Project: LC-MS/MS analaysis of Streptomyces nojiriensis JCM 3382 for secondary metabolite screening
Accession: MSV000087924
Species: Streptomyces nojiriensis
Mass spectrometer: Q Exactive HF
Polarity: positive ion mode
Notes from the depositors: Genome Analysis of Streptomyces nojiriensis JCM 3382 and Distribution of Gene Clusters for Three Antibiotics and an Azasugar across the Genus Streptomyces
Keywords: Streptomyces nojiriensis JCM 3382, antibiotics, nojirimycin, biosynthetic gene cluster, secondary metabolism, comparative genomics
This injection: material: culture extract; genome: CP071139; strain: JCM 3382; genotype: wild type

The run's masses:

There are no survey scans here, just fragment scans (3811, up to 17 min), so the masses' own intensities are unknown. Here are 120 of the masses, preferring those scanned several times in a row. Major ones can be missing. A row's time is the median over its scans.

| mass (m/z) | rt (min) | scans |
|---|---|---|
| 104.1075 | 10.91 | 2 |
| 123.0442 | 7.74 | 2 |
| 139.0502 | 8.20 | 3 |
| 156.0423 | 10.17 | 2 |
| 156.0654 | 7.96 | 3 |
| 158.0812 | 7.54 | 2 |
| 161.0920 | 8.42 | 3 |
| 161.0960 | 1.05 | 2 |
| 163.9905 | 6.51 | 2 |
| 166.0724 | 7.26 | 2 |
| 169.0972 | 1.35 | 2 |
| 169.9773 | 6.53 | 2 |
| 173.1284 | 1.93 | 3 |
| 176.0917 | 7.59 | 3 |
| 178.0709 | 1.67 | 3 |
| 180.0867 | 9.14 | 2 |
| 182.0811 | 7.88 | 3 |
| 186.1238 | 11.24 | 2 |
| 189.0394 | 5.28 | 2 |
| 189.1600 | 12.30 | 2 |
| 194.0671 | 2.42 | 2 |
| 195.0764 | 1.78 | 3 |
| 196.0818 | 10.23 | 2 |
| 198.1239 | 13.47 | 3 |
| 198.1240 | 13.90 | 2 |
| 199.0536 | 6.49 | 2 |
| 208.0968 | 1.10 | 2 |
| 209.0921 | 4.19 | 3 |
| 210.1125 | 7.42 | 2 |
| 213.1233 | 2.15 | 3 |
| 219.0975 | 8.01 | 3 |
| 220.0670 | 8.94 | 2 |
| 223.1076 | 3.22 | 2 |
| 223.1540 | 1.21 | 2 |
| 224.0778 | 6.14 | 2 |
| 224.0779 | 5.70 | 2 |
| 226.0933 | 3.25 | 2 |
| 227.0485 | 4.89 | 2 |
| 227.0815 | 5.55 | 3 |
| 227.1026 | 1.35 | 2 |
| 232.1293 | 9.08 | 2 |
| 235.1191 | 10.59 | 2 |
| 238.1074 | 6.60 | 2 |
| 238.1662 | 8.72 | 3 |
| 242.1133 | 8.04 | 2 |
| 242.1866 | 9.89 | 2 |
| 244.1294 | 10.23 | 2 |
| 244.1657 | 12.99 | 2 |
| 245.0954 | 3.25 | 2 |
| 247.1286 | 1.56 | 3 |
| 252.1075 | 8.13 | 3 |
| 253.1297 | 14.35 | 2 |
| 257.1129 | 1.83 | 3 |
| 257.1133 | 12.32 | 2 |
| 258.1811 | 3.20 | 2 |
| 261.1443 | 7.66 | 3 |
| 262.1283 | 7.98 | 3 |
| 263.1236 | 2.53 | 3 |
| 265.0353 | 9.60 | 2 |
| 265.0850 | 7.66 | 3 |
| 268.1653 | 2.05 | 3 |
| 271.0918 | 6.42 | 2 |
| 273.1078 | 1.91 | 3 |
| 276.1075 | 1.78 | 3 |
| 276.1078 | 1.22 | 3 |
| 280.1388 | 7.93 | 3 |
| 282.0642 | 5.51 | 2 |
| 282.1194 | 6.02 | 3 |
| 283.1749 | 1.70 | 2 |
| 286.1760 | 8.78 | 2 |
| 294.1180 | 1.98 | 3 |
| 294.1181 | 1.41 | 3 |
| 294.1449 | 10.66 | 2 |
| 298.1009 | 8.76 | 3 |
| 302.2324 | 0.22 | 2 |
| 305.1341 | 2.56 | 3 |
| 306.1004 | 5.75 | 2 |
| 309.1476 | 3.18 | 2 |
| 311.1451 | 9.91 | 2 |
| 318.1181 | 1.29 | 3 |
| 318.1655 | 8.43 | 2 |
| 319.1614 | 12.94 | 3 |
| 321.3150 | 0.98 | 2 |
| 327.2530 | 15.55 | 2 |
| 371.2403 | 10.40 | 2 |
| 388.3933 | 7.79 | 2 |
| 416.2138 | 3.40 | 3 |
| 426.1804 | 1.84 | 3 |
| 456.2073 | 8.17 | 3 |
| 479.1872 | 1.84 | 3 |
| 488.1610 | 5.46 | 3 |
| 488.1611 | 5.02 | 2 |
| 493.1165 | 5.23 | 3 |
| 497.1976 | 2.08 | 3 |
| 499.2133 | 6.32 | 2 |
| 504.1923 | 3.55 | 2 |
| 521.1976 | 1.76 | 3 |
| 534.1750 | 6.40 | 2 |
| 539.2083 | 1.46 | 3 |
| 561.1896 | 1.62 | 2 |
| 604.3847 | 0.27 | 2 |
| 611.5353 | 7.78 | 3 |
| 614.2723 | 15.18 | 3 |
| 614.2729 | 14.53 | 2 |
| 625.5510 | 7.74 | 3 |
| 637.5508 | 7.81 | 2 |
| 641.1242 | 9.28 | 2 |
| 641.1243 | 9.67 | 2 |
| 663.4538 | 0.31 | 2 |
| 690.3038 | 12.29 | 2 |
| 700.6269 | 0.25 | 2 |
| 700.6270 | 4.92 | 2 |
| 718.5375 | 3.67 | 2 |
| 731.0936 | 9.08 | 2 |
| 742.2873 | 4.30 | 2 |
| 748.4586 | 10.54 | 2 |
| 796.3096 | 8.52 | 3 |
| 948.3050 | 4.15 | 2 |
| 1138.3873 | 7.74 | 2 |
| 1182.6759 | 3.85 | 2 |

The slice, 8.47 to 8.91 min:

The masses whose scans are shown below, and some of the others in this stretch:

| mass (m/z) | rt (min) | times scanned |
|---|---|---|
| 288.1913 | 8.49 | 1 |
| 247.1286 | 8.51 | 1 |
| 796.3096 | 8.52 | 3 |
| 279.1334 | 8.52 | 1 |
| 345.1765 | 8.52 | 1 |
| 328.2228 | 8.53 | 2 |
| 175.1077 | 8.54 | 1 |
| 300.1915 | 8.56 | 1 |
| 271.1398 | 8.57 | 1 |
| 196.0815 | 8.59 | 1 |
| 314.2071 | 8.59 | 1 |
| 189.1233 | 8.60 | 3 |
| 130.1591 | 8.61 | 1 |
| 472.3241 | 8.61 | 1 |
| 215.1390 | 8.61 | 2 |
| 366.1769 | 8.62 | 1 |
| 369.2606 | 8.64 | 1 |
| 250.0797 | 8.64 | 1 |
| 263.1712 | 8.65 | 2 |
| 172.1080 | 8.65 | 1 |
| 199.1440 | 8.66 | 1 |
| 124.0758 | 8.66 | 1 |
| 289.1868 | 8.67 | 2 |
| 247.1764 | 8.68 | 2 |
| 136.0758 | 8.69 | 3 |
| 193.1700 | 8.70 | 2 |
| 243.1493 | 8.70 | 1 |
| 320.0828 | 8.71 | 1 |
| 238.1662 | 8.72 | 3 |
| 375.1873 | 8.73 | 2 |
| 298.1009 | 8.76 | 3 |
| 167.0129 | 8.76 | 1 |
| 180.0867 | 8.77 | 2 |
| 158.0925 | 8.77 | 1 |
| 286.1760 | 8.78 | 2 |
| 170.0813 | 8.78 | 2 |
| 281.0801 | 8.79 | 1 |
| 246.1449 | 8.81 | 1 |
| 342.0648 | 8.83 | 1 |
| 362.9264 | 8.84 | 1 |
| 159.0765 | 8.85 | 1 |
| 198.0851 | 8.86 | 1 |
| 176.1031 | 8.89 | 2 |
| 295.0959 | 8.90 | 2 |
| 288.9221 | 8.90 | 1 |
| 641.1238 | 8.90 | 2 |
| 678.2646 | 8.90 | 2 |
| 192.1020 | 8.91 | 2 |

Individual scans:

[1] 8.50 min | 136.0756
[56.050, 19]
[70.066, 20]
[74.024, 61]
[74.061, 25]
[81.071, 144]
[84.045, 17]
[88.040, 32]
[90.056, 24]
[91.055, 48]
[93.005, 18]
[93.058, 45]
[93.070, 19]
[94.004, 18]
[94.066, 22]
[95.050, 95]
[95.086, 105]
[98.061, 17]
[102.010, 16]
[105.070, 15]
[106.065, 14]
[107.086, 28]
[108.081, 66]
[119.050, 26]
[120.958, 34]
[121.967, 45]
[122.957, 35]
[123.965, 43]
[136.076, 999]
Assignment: Ion formula C8H10NO+; adduct and structure open.
Assigned peaks:
  56.050 C3H6N+
  70.066 C4H8N+
  81.071 C6H9+
  84.045 C4H6NO+
  91.055 C7H7+
  93.058 C6H7N+•
  93.070 C7H9+
  94.066 C6H8N+
  95.050 C6H7O+
  98.061 C5H8NO+
  106.065 C7H8N+
  108.081 C7H10N+
  119.050 C8H7O+
  136.076 C8H10NO+ precursor

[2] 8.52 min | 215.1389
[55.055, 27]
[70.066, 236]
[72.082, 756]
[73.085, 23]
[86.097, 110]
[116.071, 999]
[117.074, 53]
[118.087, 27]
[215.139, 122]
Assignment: Level 2: Valylproline | C10H18N2O3 | [M+H]+ | C1CC(C(=O)O)N(C(=O)C(N)C(C)C)C1.
Assigned peaks:
  55.055 C4H7+
  70.066 C4H8N+ pyrrolinium (proline/pyrrolidine immonium)
  72.082 C4H10N+ valine immonium
  86.097 C5H12N+
  116.071 C5H10NO2+
  118.087 C5H12NO2+
  215.139 C10H19N2O3+ precursor

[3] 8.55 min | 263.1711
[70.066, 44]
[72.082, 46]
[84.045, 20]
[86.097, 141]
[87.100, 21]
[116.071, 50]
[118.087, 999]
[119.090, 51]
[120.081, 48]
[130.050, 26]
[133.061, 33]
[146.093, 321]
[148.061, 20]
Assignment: Tentative composition C10H23N4O4+. This ion alone may not settle the call.
Assigned peaks:
  70.066 C4H8N+
  72.082 C4H10N+
  86.097 C5H12N+
  116.071 C5H10NO2+
  118.087 C5H12NO2+
  120.081 C8H10N+
  146.093 C5H12N3O2+

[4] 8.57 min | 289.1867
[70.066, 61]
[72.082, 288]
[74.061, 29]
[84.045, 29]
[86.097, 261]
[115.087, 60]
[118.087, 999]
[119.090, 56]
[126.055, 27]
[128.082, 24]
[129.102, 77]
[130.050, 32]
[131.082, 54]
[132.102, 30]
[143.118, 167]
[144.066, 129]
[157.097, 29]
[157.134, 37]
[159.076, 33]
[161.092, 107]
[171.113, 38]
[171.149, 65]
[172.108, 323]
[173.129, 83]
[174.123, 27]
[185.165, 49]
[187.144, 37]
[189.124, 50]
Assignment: By mass alone: 173.129 C8H17N2O2+, 161.092 C6H13N2O3+, 144.066 C6H10NO3+, 143.118 C7H15N2O+, 131.082 C5H11N2O2+, 129.102 C6H13N2O+, 118.087 C5H12NO2+, 115.087 C5H11N2O+, 86.097 C5H12N+.

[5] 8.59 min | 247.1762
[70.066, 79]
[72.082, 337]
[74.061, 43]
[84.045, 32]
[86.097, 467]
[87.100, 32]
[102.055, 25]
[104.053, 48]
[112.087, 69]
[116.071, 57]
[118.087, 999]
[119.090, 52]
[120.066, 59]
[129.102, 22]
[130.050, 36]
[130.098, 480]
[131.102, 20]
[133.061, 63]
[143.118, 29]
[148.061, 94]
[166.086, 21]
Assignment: By mass alone: 130.098 C5H12N3O+, 120.066 C4H10NO3+, 118.087 C5H12NO2+, 116.071 C5H10NO2+, 112.087 C5H10N3+, 86.097 C5H12N+. Candidate ion formulas, none certain: C10H23N4O3+, score 0.25.

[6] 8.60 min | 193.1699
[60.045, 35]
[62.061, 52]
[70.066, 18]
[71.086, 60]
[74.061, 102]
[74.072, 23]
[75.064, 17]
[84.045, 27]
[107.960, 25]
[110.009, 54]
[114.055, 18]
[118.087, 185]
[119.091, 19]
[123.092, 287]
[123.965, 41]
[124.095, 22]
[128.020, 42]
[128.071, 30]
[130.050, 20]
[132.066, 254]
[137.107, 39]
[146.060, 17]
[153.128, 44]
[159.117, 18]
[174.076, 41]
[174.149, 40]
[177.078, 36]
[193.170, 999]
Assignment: Tentative composition C12H21N2+.

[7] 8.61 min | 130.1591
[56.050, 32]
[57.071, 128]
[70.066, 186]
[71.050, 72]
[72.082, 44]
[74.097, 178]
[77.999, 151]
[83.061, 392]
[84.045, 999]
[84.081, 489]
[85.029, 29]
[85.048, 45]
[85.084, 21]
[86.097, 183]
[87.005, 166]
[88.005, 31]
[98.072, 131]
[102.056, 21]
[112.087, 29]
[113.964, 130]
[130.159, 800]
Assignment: Tentative composition C8H20N+. Some main peaks are unassigned, so the spectrum may be mixed.

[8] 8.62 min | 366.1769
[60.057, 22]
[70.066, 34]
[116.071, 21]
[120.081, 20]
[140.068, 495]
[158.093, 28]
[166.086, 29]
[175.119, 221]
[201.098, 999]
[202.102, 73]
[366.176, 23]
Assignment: Likely formula C16H23N5O5 ([M+H]+, ion C16H24N5O5+). Likely class: Carboxylic acids and derivatives.
Assigned peaks:
  175.119 C6H15N4O2+
  201.098 C7H13N4O3+
  366.176 C16H24N5O5+ precursor

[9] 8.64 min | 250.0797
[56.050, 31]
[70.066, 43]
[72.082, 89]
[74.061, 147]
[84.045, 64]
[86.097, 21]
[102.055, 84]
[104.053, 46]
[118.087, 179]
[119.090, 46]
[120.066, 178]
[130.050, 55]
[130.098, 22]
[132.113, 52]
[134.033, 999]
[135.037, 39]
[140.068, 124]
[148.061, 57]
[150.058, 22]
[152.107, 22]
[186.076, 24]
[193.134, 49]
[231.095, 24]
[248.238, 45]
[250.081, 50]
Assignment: Tentative composition C9H13N3NaO4+. The call may need more than this one scan.
Assigned peaks:
  70.066 C4H8N+
  72.082 C4H10N+
  74.061 C3H8NO+
  84.045 C4H6NO+
  102.055 C4H8NO2+
  118.087 C5H12NO2+
  120.066 C4H10NO3+
  130.050 C5H8NO3+
  134.033 C4H5N3NaO+
  140.068 C5H11NNaO2+
  148.061 C5H10NO4+
  250.081 C9H13N3NaO4+ precursor
Structure candidates for C9H13N3O4 [M+Na]+, most likely first:
  Deoxycytidine, N=c1ccn(C2CC(O)C(CO)O2)c(O)n1 35%
  CC1OC(n2ccc(N)nc2=O)C(O)C1O 5%
  Pentopyranine-C, N=c1ccn(C2OCC(O)CC2O)c(O)n1 3%
  other 57%

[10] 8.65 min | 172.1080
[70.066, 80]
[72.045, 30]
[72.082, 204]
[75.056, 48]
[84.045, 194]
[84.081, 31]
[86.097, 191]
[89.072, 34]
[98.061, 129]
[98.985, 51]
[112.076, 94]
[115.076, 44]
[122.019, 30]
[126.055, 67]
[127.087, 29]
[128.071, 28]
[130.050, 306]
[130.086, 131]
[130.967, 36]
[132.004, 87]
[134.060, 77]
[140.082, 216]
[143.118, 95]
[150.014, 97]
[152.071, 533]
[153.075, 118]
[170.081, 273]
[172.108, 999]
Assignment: Tentative composition C7H14N3O2+.

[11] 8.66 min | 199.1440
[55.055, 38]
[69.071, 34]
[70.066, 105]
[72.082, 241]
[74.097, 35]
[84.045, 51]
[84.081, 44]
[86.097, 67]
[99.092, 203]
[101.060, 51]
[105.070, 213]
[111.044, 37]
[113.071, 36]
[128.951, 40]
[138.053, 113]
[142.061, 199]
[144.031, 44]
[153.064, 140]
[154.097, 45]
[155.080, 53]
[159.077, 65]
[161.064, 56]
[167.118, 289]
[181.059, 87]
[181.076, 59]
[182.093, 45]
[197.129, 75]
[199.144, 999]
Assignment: Likely formula C10H18N2O2 ([M+H]+, ion C10H19N2O2+).
Assigned peaks:
  55.055 C4H7+
  69.071 C5H9+
  70.066 C4H8N+
  72.082 C4H10N+
  74.097 C4H12N+
  84.045 C4H6NO+
  84.081 C5H10N+
  86.097 C5H12N+
  99.092 C5H11N2+
  101.060 C5H9O2+
  105.070 C8H9+
  111.044 C6H7O2+
  113.071 C5H9N2O+
  167.118 C9H15N2O+
  199.144 C10H19N2O2+ precursor

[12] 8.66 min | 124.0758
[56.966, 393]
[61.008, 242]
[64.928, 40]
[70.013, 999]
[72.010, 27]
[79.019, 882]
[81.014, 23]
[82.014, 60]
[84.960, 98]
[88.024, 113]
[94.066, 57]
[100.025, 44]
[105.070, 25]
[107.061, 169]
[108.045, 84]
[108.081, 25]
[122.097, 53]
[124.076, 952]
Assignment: Tentative composition C7H10NO+.

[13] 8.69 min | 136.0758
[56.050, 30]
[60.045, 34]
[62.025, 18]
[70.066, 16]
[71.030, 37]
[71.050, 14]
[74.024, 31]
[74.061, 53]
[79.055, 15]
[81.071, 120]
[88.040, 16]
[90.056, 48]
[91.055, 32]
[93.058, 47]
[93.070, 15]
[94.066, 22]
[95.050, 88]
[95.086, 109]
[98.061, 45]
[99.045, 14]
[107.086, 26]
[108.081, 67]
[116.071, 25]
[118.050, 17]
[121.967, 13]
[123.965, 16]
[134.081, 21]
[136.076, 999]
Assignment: Ion formula C8H10NO+; adduct and structure open.
Assigned peaks:
  56.050 C3H6N+
  60.045 C2H6NO+
  70.066 C4H8N+
  71.050 C4H7O+
  79.055 C6H7+
  81.071 C6H9+
  91.055 C7H7+
  93.058 C6H7N+•
  93.070 C7H9+
  94.066 C6H8N+
  95.050 C6H7O+
  98.061 C5H8NO+
  108.081 C7H10N+
  136.076 C8H10NO+ precursor

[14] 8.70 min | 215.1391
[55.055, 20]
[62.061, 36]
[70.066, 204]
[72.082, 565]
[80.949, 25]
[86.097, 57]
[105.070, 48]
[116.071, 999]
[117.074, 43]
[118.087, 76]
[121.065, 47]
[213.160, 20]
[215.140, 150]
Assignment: C10H18N2O3, seen as [M+H]+. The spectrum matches Valylproline, C(=O)(O)C1CCCN1C(=O)C(N)C(C)C (MSI level 2).
Assigned peaks:
  55.055 C4H7+
  70.066 C4H8N+ pyrrolinium (proline/pyrrolidine immonium)
  72.082 C4H10N+ valine immonium
  86.097 C5H12N+
  116.071 C5H10NO2+
  118.087 C5H12NO2+
  215.140 C10H19N2O3+ precursor

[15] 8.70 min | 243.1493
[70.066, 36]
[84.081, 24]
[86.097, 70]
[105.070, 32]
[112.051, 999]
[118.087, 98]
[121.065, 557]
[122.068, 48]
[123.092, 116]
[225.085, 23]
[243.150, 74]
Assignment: Tentative composition C15H19N2O+. The call may need more than this one scan. Some main peaks are unassigned, so the spectrum may be mixed.

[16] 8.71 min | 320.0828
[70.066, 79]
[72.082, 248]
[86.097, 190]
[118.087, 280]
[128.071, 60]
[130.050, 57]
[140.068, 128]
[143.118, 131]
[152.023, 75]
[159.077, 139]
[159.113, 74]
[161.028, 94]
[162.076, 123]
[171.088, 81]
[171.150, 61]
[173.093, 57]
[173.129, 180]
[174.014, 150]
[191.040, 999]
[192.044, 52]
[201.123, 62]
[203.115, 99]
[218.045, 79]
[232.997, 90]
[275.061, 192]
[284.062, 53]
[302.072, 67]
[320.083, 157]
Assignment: Neutral losses: CH3NO to 275.061, C5H7NO3 to 191.040. By mass alone: 118.087 C5H12NO2+, 86.097 C5H12N+. Candidate ion formulas, none certain: C11H19N3O4PS+, score 0.16.

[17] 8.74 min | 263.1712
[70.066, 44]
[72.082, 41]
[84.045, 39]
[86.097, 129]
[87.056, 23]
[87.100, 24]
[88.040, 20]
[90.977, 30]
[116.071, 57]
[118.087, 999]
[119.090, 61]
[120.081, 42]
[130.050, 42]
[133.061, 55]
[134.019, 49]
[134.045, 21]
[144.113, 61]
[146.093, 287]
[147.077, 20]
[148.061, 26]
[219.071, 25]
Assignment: Tentative composition C10H23N4O4+. This ion alone may not settle the call.
Assigned peaks:
  70.066 C4H8N+
  72.082 C4H10N+
  86.097 C5H12N+
  116.071 C5H10NO2+
  118.087 C5H12NO2+
  120.081 C8H10N+
  130.050 C5H8NO3+
  133.061 C4H9N2O3+
  144.113 C6H14N3O+
  146.093 C5H12N3O2+

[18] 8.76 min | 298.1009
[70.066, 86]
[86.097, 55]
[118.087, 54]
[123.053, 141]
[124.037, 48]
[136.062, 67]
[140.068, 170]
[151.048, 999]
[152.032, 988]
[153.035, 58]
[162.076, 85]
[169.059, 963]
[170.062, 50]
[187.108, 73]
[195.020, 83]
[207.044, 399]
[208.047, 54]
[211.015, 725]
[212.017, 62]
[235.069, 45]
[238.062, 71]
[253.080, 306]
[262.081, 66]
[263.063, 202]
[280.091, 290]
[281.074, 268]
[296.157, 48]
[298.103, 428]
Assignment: [M+Na]+ of C10H17N3O6, probably gamma-Glutamylglutamine, NC(=O)CCC(NC(=O)CCC(N)C(=O)O)C(=O)O. Likely class: Carboxylic acids and derivatives.
Assigned peaks:
  70.066 C4H8N+
  86.097 C5H12N+
  118.087 C5H12NO2+
  123.053 C4H8N2NaO+
  124.037 C4H7NNaO2+
  140.068 C5H11NNaO2+
  151.048 C5H8N2NaO2+
  152.032 C5H7NNaO3+
  162.076 C6H12NO4+
  169.059 C5H10N2NaO3+
  187.108 C8H15N2O3+
  235.069 C9H12N2NaO4+
  253.080 C9H14N2NaO5+
  280.091 C10H15N3NaO5+
  298.103 C10H17N3NaO6+ precursor
Structure candidates for C10H17N3O6 [M+Na]+, most likely first:
  gamma-Glutamylglutamine, NC(=O)CCC(NC(=O)CCC(N)C(=O)O)C(=O)O 81%
  other 19%

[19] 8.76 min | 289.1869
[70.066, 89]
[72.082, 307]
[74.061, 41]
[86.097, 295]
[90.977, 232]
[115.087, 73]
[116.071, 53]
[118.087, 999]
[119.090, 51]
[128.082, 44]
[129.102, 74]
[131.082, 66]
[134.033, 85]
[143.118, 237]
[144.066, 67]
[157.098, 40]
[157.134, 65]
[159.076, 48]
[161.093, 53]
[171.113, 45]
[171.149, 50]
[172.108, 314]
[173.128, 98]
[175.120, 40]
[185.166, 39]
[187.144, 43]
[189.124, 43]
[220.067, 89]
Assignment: By mass alone: 161.093 C6H13N2O3+, 157.134 C8H17N2O+, 144.066 C6H10NO3+, 143.118 C7H15N2O+, 131.082 C5H11N2O2+, 129.102 C6H13N2O+, 118.087 C5H12NO2+, 116.071 C5H10NO2+, 115.087 C5H11N2O+, 86.097 C5H12N+.

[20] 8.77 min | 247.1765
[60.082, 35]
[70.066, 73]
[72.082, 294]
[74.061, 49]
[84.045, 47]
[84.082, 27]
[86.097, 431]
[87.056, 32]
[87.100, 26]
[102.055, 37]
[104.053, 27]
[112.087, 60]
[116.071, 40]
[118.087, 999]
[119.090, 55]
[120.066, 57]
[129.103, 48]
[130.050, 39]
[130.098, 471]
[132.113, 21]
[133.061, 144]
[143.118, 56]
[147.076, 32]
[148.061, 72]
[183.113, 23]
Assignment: By mass alone: 143.118 C7H15N2O+, 130.098 C5H12N3O+, 120.066 C4H10NO3+, 118.087 C5H12NO2+, 112.087 C5H10N3+, 86.097 C5H12N+. Candidate ion formulas, none certain: C10H23N4O3+, score 0.28.

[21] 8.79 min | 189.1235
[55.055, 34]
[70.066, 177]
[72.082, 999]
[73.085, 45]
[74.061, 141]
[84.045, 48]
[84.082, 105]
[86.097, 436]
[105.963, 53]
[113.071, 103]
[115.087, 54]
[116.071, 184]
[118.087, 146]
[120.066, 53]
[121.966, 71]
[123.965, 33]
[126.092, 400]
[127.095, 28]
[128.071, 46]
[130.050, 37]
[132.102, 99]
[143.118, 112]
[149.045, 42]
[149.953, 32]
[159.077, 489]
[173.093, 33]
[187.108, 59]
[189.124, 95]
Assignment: Likely formula C8H16N2O3 ([M+H]+, ion C8H17N2O3+).
Assigned peaks:
  70.066 C4H8N+
  72.082 C4H10N+
  74.061 C3H8NO+
  84.045 C4H6NO+
  84.082 C5H10N+
  86.097 C5H12N+
  113.071 C5H9N2O+
  115.087 C5H11N2O+
  116.071 C5H10NO2+
  118.087 C5H12NO2+
  120.066 C4H10NO3+
  126.092 C7H12NO+
  128.071 C6H10NO2+
  132.102 C6H14NO2+
  143.118 C7H15N2O+
  159.077 C6H11N2O3+
  189.124 C8H17N2O3+ precursor

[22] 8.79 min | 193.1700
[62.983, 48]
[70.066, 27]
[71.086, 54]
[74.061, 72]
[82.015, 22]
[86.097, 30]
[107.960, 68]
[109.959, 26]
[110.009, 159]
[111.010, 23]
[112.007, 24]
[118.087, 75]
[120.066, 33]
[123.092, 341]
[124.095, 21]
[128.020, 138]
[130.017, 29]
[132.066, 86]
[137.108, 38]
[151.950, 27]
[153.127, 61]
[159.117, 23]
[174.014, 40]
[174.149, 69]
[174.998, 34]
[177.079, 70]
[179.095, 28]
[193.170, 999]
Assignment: Tentative composition C12H21N2+.

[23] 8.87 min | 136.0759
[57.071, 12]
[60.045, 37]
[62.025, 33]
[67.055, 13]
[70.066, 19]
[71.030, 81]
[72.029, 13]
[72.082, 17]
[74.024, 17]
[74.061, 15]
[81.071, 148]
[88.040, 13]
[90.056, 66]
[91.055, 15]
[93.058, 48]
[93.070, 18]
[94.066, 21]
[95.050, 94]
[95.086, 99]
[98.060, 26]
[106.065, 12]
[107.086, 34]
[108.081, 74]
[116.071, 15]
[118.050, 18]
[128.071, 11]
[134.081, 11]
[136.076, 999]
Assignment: Ion formula C8H10NO+; adduct and structure open.
Assigned peaks:
  60.045 C2H6NO+
  67.055 C5H7+
  70.066 C4H8N+
  81.071 C6H9+
  91.055 C7H7+
  93.058 C6H7N+•
  93.070 C7H9+
  94.066 C6H8N+
  95.050 C6H7O+
  98.060 C5H8NO+
  106.065 C7H8N+
  108.081 C7H10N+
  136.076 C8H10NO+ precursor

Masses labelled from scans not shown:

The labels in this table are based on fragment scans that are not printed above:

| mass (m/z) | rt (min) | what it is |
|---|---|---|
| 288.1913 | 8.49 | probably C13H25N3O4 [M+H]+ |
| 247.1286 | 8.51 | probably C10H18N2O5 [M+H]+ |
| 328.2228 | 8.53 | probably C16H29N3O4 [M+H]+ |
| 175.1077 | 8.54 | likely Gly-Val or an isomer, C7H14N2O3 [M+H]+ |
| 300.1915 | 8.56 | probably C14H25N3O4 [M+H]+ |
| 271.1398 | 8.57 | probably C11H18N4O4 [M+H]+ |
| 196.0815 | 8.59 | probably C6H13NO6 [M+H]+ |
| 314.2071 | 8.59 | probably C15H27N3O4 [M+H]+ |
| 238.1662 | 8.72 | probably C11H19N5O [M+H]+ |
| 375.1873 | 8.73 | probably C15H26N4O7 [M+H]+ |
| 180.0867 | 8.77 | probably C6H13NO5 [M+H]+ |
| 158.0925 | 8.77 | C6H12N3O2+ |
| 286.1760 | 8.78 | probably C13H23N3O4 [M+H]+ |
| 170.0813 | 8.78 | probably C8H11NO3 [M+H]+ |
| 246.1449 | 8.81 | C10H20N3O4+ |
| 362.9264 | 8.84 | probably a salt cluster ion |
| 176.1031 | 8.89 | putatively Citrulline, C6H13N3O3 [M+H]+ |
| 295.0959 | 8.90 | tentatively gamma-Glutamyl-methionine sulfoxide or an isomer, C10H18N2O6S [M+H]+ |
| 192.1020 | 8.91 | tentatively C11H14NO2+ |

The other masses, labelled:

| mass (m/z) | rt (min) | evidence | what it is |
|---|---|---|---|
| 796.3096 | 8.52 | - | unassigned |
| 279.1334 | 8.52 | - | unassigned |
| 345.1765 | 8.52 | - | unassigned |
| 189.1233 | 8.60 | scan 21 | probably C8H16N2O3 [M+H]+ |
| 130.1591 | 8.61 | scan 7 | tentatively C8H20N+ (the spectrum may be mixed) |
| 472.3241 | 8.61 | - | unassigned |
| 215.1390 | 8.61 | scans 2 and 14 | putatively Valylproline, C10H18N2O3 [M+H]+ |
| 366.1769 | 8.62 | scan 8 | probably C16H23N5O5 [M+H]+ |
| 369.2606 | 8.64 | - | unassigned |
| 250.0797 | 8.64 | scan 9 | tentatively C9H13N3NaO4+ |
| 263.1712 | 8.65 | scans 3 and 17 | tentatively C10H23N4O4+ |
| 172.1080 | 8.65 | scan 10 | tentatively C7H14N3O2+ |
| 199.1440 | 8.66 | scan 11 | probably C10H18N2O2 [M+H]+ |
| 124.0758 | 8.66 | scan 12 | tentatively C7H10NO+ |
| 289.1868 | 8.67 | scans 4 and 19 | unassigned |
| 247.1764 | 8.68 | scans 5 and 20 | unassigned |
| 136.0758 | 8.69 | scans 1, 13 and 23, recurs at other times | C8H10NO+ (perhaps background, or a peak's tail) |
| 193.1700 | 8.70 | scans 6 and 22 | tentatively C12H21N2+ |
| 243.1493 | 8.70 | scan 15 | tentatively C15H19N2O+ (the spectrum may be mixed) |
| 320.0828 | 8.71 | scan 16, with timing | probably [M+2Na-H]+ of the molecule that gives 298.1009 (likely gamma-Glutamylglutamine) |
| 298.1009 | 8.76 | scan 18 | likely gamma-Glutamylglutamine, C10H17N3O6 [M+Na]+ |
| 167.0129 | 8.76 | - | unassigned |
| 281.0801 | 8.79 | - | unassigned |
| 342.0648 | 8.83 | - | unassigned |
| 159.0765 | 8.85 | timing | probably [M+H-NH3]+ of the molecule that gives 176.1031 (putatively Citrulline) |
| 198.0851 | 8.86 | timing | probably [M+Na]+ of the molecule that gives 176.1031 (putatively Citrulline) |
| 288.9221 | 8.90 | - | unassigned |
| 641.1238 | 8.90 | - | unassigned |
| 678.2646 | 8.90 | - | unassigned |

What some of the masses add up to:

- At 8.76 min, 2 masses probably come from one molecule, likely gamma-Glutamylglutamine (C10H17N3O6): 298.1009 [M+Na]+ and 320.0828 [M+2Na-H]+.
- At 8.89 min, 3 masses probably come from one molecule, putatively Citrulline (C6H13N3O3): 176.1031 [M+H]+, 198.0851 [M+Na]+ and 159.0765 [M+H-NH3]+.